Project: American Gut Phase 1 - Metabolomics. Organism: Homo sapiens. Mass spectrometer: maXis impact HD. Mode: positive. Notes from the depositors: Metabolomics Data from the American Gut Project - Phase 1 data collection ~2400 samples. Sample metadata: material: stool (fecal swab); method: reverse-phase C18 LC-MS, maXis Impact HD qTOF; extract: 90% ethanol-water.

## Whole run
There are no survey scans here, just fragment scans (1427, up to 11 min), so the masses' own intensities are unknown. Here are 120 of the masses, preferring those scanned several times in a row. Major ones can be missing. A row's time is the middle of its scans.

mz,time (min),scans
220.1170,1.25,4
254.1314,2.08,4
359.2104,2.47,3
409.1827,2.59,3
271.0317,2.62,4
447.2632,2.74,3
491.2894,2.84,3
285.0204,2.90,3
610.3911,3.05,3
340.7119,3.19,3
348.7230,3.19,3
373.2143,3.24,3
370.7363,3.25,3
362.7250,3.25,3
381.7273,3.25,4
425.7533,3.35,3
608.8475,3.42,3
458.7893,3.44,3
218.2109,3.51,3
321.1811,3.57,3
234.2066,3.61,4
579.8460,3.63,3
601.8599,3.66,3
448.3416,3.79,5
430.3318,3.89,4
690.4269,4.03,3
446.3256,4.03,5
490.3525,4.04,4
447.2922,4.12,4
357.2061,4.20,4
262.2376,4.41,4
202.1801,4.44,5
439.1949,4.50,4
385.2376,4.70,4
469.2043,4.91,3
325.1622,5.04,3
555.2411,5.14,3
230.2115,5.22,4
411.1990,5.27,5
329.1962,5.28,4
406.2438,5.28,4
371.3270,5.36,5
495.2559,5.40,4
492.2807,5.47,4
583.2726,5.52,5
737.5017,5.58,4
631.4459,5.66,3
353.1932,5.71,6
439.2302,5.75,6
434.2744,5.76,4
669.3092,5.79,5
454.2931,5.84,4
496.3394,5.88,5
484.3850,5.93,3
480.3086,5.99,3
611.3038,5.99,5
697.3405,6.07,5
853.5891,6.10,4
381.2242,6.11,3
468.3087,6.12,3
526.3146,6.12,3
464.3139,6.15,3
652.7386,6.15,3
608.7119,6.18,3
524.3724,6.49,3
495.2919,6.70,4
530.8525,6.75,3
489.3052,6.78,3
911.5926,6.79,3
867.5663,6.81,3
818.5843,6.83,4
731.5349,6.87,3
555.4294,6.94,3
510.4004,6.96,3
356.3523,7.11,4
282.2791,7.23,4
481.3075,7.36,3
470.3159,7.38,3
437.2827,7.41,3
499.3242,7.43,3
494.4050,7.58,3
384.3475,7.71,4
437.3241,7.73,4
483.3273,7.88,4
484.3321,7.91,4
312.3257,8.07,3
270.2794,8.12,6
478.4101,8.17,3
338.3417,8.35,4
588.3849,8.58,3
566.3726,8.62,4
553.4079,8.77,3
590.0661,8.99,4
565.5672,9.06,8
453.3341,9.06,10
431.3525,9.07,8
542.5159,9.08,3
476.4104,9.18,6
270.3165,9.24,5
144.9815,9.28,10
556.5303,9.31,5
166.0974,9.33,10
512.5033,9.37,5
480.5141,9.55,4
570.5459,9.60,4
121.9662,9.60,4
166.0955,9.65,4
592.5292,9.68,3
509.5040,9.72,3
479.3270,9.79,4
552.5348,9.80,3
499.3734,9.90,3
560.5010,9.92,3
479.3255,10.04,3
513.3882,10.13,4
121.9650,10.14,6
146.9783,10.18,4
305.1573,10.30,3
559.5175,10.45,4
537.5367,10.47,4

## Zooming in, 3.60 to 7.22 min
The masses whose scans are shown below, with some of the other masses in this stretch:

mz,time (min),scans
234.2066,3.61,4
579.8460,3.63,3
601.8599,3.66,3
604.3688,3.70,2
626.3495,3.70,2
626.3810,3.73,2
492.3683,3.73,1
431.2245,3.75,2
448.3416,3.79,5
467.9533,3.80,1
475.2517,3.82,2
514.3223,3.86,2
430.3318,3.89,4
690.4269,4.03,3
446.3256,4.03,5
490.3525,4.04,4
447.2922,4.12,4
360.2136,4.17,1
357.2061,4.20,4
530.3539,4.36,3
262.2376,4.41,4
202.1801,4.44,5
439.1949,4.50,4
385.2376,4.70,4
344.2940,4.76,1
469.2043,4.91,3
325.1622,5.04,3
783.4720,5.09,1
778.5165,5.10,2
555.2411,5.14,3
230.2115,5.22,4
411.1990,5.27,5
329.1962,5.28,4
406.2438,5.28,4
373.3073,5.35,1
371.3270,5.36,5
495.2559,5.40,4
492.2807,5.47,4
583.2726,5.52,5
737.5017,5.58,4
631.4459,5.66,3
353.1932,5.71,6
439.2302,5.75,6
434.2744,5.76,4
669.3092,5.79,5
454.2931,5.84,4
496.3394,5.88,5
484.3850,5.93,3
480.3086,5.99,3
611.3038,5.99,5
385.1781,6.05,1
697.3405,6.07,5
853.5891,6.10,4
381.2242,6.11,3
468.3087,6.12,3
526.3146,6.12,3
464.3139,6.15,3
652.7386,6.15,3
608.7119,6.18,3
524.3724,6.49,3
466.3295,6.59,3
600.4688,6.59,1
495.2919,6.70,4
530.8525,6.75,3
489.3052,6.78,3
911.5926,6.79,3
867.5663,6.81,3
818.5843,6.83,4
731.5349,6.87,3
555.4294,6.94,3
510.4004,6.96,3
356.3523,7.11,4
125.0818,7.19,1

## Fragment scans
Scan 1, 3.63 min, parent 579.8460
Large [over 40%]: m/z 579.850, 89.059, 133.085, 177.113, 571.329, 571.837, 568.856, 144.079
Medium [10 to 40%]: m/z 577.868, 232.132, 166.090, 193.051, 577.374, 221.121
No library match. No confident formula. Fragments with one fitting formula: 89.059 C4H9O2+.

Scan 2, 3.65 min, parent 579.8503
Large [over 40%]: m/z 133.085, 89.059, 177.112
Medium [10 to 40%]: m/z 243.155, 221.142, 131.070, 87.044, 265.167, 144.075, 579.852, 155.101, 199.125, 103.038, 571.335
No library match. No confident formula. Fragments with one fitting formula: 103.038 C4H7O3+, 89.059 C4H9O2+, 87.044 C4H7O2+.

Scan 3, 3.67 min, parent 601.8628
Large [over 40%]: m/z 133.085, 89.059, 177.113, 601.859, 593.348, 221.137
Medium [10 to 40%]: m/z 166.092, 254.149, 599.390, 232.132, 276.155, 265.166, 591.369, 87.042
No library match. No confident formula. Fragments with one fitting formula: 89.059 C4H9O2+.

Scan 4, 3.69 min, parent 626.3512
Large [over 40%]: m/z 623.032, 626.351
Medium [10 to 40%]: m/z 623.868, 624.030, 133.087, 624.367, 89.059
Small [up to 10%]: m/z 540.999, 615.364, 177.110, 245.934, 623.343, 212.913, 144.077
Composition C30H53NNaO11+; not identified further. This ion alone may not settle the call. Some main peaks are unassigned, so the spectrum may be mixed.

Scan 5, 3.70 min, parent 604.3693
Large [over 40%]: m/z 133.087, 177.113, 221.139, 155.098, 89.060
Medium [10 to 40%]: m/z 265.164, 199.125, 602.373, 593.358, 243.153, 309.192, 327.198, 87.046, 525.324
Ion formula probably C30H54NO11+. This scan alone may not settle the call.

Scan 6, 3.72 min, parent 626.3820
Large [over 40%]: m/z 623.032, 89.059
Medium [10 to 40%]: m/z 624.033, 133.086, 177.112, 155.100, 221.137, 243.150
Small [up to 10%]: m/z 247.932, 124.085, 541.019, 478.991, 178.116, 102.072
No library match. No confident formula. Fragments with one fitting formula: 133.086 C6H13O3+, 89.059 C4H9O2+.

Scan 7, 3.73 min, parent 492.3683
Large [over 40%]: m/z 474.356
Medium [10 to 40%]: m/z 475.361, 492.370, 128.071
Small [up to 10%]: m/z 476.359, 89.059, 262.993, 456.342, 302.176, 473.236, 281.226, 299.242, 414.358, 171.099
Ion formula probably C29H50NO5+. This scan alone may not settle the call. Confidence 0.79.
Annotated peaks:
  492.370 C29H50NO5+ (precursor)
  474.356 C29H48NO4+
  128.071 C6H10NO2+

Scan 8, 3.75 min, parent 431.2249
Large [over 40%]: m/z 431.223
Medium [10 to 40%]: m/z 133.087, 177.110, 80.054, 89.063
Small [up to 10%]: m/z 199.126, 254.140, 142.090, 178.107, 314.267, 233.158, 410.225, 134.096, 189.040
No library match. No confident formula. Fragments with one fitting formula: 134.096 C9H12N+.

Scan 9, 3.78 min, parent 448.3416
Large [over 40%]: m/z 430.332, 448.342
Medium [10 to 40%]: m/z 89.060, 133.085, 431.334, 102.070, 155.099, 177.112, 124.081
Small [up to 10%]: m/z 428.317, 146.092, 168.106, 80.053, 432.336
Composition C27H46NO4+; not identified further. This scan alone may not settle the call. Confidence 0.91.
Annotated peaks:
  448.342 C27H46NO4+ (precursor)
  430.332 C27H44NO3+

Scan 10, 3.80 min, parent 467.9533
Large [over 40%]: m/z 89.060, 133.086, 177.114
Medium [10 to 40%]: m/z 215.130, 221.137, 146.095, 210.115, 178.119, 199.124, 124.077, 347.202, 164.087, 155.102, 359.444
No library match. No confident formula. Fragments with one fitting formula: 133.086 C6H13O3+, 89.060 C4H9O2+.

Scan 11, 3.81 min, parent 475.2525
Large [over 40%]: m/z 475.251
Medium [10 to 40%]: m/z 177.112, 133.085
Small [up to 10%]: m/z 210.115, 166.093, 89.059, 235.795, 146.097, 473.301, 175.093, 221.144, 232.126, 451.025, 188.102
Ion formula probably C21H40NaO10+. This ion alone may not settle the call.

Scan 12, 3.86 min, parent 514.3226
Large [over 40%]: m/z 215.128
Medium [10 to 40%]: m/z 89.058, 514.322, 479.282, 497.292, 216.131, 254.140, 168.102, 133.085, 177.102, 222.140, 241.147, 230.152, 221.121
C23H48NO11+; most likely C23H44O11 as [M+NH4]+. No structure assigned. This scan alone may not settle the call. Confidence 0.78.
Annotated peaks:
  514.322 C23H48NO11+ (precursor)
  497.292 C23H45O11+
  479.282 C23H43O10+
  241.147 C16H19NO+•
  230.152 C15H20NO+
  222.140 C17H18+•
  215.128 C11H19O4+
  168.102 C9H14NO2+
Candidates for C23H44O11 [M+NH4]+, with the chance of each:
  O=C(O)CCCCCCCC(=O)OCCOCCOCCOCCOCCOCCOCCO (in silico) 15%
  not listed 85%

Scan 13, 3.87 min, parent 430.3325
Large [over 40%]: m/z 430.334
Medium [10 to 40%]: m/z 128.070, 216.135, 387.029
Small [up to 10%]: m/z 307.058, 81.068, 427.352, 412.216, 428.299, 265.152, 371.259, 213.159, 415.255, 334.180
Ion formula probably C27H44NO3+.

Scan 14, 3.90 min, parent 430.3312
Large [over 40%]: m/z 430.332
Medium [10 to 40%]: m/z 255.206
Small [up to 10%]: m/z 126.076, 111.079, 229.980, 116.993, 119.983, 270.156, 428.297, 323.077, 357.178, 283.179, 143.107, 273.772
Ion formula probably C27H44NO3+.

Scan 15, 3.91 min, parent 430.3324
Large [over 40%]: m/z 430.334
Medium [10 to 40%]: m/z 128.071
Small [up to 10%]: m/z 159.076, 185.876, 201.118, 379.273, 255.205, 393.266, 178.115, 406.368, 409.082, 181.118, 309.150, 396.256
Ion formula probably C27H44NO3+.

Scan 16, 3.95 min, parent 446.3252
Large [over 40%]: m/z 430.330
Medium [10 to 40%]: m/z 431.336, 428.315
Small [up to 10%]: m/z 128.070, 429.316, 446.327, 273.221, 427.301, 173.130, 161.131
Composition C27H44NO4+; not identified further. This scan alone may not settle the call.

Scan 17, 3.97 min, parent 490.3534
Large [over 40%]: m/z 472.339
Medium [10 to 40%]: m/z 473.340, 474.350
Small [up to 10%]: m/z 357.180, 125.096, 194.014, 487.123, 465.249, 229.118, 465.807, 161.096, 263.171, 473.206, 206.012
Ion formula probably C29H48NO5+. Confidence 0.75.
Annotated peaks:
  472.339 C29H46NO4+
  161.096 C11H13O+
  125.096 C8H13O+

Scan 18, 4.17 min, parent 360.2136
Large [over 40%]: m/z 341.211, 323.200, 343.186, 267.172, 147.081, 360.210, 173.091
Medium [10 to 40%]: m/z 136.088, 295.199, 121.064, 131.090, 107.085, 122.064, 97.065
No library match. No confident formula. Losses from the precursor: NH3 to 343.186. Fragments with one fitting formula: 173.091 C7H13N2O3+, 107.085 C8H11+.

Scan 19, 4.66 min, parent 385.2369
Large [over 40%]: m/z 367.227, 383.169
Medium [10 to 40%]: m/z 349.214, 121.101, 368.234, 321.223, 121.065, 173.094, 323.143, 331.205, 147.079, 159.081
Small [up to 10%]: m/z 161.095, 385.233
C24H33O4+; most likely C24H32O4 as [M+H]+. No structure assigned. Confidence 0.91.
Annotated peaks:
  385.233 C24H33O4+ (precursor)
  368.234 C24H32O3+•
  367.227 C24H31O3+
  349.214 C24H29O2+
  331.205 C24H27O+
  161.095 C11H13O+
  159.081 C11H11O+
  121.101 C9H13+
  121.065 C8H9O+
Candidates for C24H32O4 [M+H]+, with the chance of each:
  CC(CCC(=O)O)C1CCC2C3CCC4=CC(=O)C=CC4(C)C3CC(=O)C12C 29%
  CC12C=CC(=O)C=C1CCC1C2CCC2(C)C1C1CCC1C2(O)CCC(=O)O 7%
  not listed 64%

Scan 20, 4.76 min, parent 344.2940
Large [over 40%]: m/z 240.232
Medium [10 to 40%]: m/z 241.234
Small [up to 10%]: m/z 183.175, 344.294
Composition C23H38NO+; not identified further. Confidence 0.93.
Annotated peaks:
  344.294 C23H38NO+ (precursor)
  240.232 C15H30NO+

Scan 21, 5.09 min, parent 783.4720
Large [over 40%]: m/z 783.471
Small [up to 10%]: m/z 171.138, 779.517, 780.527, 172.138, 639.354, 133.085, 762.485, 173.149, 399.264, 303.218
[M+Na]+ of C36H72O16; best candidate, uncertain: CCCCCCCC(=O)OCCOCCOCCOCCOCCOCCOCCOCCOCCOCCOCCOCCOCCOCCO.

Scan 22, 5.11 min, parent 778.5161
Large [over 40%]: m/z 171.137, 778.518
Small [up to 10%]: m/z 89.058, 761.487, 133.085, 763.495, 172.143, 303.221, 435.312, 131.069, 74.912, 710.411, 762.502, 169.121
Comes out with scan 21, and the two masses fit one molecule, C36H72O16, as [M+Na]+ there and [M+NH4]+ here. So this ion is probably C36H76NO16+.
Annotated peaks:
  778.518 C36H76NO16+ (precursor)
  761.487 C36H73O16+
  171.137 C10H19O2+

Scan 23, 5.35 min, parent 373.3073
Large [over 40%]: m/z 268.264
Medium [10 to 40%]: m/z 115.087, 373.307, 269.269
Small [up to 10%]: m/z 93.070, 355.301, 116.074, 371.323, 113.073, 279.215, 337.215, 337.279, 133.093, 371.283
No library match. Tentative formulas, best first: C20H41N2O4+, score 0.26. Fragments with one fitting formula: 115.087 C5H11N2O+, 93.070 C7H9+.

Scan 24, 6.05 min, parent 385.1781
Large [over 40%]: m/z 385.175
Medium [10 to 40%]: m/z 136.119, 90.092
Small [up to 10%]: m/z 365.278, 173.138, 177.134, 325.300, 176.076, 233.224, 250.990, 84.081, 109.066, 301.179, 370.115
Ion formula probably C21H25N2O5+. This scan alone may not settle the call.

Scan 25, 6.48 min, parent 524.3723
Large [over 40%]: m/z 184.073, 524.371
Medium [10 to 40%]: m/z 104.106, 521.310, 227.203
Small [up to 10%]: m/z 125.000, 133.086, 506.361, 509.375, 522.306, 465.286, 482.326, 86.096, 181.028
Fragments are those of a lysophosphatidylcholine. Mass fits LPC 18:0, C26H54NO7P, as [M+H]+.
Annotated peaks:
  524.371 C26H55NO7P+ (precursor)
  506.361 C26H53NO6P+
  184.073 C5H15NO4P+
  125.000 C2H6O4P+
  104.106 C5H14NO+

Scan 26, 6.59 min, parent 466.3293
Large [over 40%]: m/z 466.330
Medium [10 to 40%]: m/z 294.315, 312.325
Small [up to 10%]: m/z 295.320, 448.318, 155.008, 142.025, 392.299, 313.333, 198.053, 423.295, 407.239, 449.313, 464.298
C23H49NO6P+; most likely C23H48NO6P as [M+H]+. No structure assigned. Confidence 0.95. Class: Glycerophospholipids.
Annotated peaks:
  466.330 C23H49NO6P+ (precursor)
  448.318 C23H47NO5P+
  312.325 C20H42NO+
  294.315 C20H40N+
Candidates for C23H48NO6P [M+H]+, with the chance of each:
  CCCCCCCCC=CCCCCCCCCNCCOP(=O)(O)OCC(O)CO (in silico) 9%
  not listed 91%

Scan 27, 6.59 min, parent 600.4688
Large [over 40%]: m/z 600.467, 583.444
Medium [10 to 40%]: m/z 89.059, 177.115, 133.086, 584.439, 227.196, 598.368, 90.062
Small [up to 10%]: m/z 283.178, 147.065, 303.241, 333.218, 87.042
Composition C30H66NO10+; not identified further. Confidence 1.00. Class: Organooxygen compounds.
Annotated peaks:
  600.467 C30H66NO10+ (precursor)
  584.439 C29H62NO10+
  583.444 C30H63O10+
  283.178 C15H25NO4+•
  177.115 C11H15NO+•
  147.065 C6H11O4+
  133.086 C6H13O3+
  89.059 C4H9O2+

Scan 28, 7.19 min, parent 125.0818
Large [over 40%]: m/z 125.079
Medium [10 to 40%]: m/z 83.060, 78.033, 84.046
C5H9N4+; most likely C5H8N4 as [M+H]+. No structure assigned. Confidence 0.93.
Annotated peaks:
  83.060 C4H7N2+

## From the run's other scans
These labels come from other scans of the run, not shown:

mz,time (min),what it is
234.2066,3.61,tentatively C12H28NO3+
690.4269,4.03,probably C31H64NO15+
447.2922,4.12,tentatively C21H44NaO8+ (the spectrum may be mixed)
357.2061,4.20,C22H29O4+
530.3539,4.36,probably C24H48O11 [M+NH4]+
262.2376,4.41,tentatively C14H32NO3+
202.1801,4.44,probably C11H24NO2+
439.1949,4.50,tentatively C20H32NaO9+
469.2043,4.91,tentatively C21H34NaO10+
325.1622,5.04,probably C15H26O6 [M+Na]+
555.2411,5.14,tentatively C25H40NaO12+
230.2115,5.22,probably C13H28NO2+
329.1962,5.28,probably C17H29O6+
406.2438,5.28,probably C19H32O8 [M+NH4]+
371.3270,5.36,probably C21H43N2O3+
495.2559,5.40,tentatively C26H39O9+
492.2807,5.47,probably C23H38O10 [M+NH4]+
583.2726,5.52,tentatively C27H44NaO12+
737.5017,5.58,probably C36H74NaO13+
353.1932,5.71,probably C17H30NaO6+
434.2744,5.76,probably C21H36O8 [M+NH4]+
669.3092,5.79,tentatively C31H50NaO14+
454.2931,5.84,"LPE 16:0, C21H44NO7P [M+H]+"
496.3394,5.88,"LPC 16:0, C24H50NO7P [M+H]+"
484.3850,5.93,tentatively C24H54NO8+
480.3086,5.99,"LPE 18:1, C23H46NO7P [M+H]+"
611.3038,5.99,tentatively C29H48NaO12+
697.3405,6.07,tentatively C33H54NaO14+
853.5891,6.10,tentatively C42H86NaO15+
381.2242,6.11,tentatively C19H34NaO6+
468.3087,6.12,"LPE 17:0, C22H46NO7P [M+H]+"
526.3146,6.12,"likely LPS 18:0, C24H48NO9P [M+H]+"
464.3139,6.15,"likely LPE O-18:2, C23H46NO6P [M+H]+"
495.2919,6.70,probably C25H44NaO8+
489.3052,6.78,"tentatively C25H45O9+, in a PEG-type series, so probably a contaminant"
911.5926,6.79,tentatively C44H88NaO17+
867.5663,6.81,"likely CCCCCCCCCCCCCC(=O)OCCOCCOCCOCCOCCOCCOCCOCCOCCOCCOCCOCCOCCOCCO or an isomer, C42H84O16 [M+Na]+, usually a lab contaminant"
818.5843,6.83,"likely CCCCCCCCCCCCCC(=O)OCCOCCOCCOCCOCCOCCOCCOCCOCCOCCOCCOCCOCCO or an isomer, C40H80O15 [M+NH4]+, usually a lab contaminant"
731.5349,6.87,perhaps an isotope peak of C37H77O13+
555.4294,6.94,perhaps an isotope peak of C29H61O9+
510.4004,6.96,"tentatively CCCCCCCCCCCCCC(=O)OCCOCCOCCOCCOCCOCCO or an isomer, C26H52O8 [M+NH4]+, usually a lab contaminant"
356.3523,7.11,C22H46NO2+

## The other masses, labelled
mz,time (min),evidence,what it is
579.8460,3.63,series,"probably a PEG-type polymer or detergent, one of a series with steps of C2H4O"
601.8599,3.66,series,"probably a PEG-type polymer or detergent, one of a series with steps of C2H4O"
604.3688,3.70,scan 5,tentatively C30H54NO11+
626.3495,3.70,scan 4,probably C30H53NNaO11+ (the spectrum may be mixed)
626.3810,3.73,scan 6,not assigned
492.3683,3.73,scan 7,tentatively C29H50NO5+
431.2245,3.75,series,"probably a PEG-type polymer or detergent, one of a series with steps of C2H4O"
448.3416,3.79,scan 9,probably C27H46NO4+
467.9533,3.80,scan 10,not assigned
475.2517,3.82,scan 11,"tentatively C21H40NaO10+, in a PEG-type series, so probably a contaminant"
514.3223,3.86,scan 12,probably C23H44O11 [M+NH4]+
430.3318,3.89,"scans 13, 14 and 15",tentatively C27H44NO3+
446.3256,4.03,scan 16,probably C27H44NO4+
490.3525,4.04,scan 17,tentatively C29H48NO5+
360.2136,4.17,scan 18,not assigned
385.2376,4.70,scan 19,probably C24H32O4 [M+H]+
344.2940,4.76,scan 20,C23H38NO+
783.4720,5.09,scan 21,"tentatively CCCCCCCC(=O)OCCOCCOCCOCCOCCOCCOCCOCCOCCOCCOCCOCCOCCOCCO, C36H72O16 [M+Na]+, usually a lab contaminant"
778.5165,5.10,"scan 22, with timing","probably [M+NH4]+ of the molecule that gives 783.4720 (C36H72O16), usually a lab contaminant"
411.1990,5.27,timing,probably [M+Na]+ of the molecule that gives 406.2438 (C19H32O8)
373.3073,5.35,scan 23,not assigned
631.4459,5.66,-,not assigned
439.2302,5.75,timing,probably [M+Na]+ of the molecule that gives 434.2744 (C21H36O8)
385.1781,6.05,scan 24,tentatively C21H25N2O5+
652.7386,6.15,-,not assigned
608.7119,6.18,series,"probably a PEG-type polymer or detergent, one of a series with steps of C2H4O"
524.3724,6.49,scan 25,"LPC 18:0, C26H54NO7P [M+H]+"
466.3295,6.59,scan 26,probably C23H48NO6P [M+H]+
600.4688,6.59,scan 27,"C30H66NO10+, in a PEG-type series, so probably a contaminant"
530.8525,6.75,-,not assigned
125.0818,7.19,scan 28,probably C5H8N4 [M+H]+

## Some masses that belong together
- At 5.09 min, 2 masses probably come from one molecule, tentatively CCCCCCCC(=O)OCCOCCOCCOCCOCCOCCOCCOCCOCCOCCOCCOCCOCCOCCO (C36H72O16), usually a lab contaminant: 783.4720 [M+Na]+ and 778.5165 [M+NH4]+.
- At 5.28 min, 2 masses probably come from one molecule, C19H32O8: 406.2438 [M+NH4]+ and 411.1990 [M+Na]+.
- At 5.76 min, 2 masses probably come from one molecule, C21H36O8: 434.2744 [M+NH4]+ and 439.2302 [M+Na]+.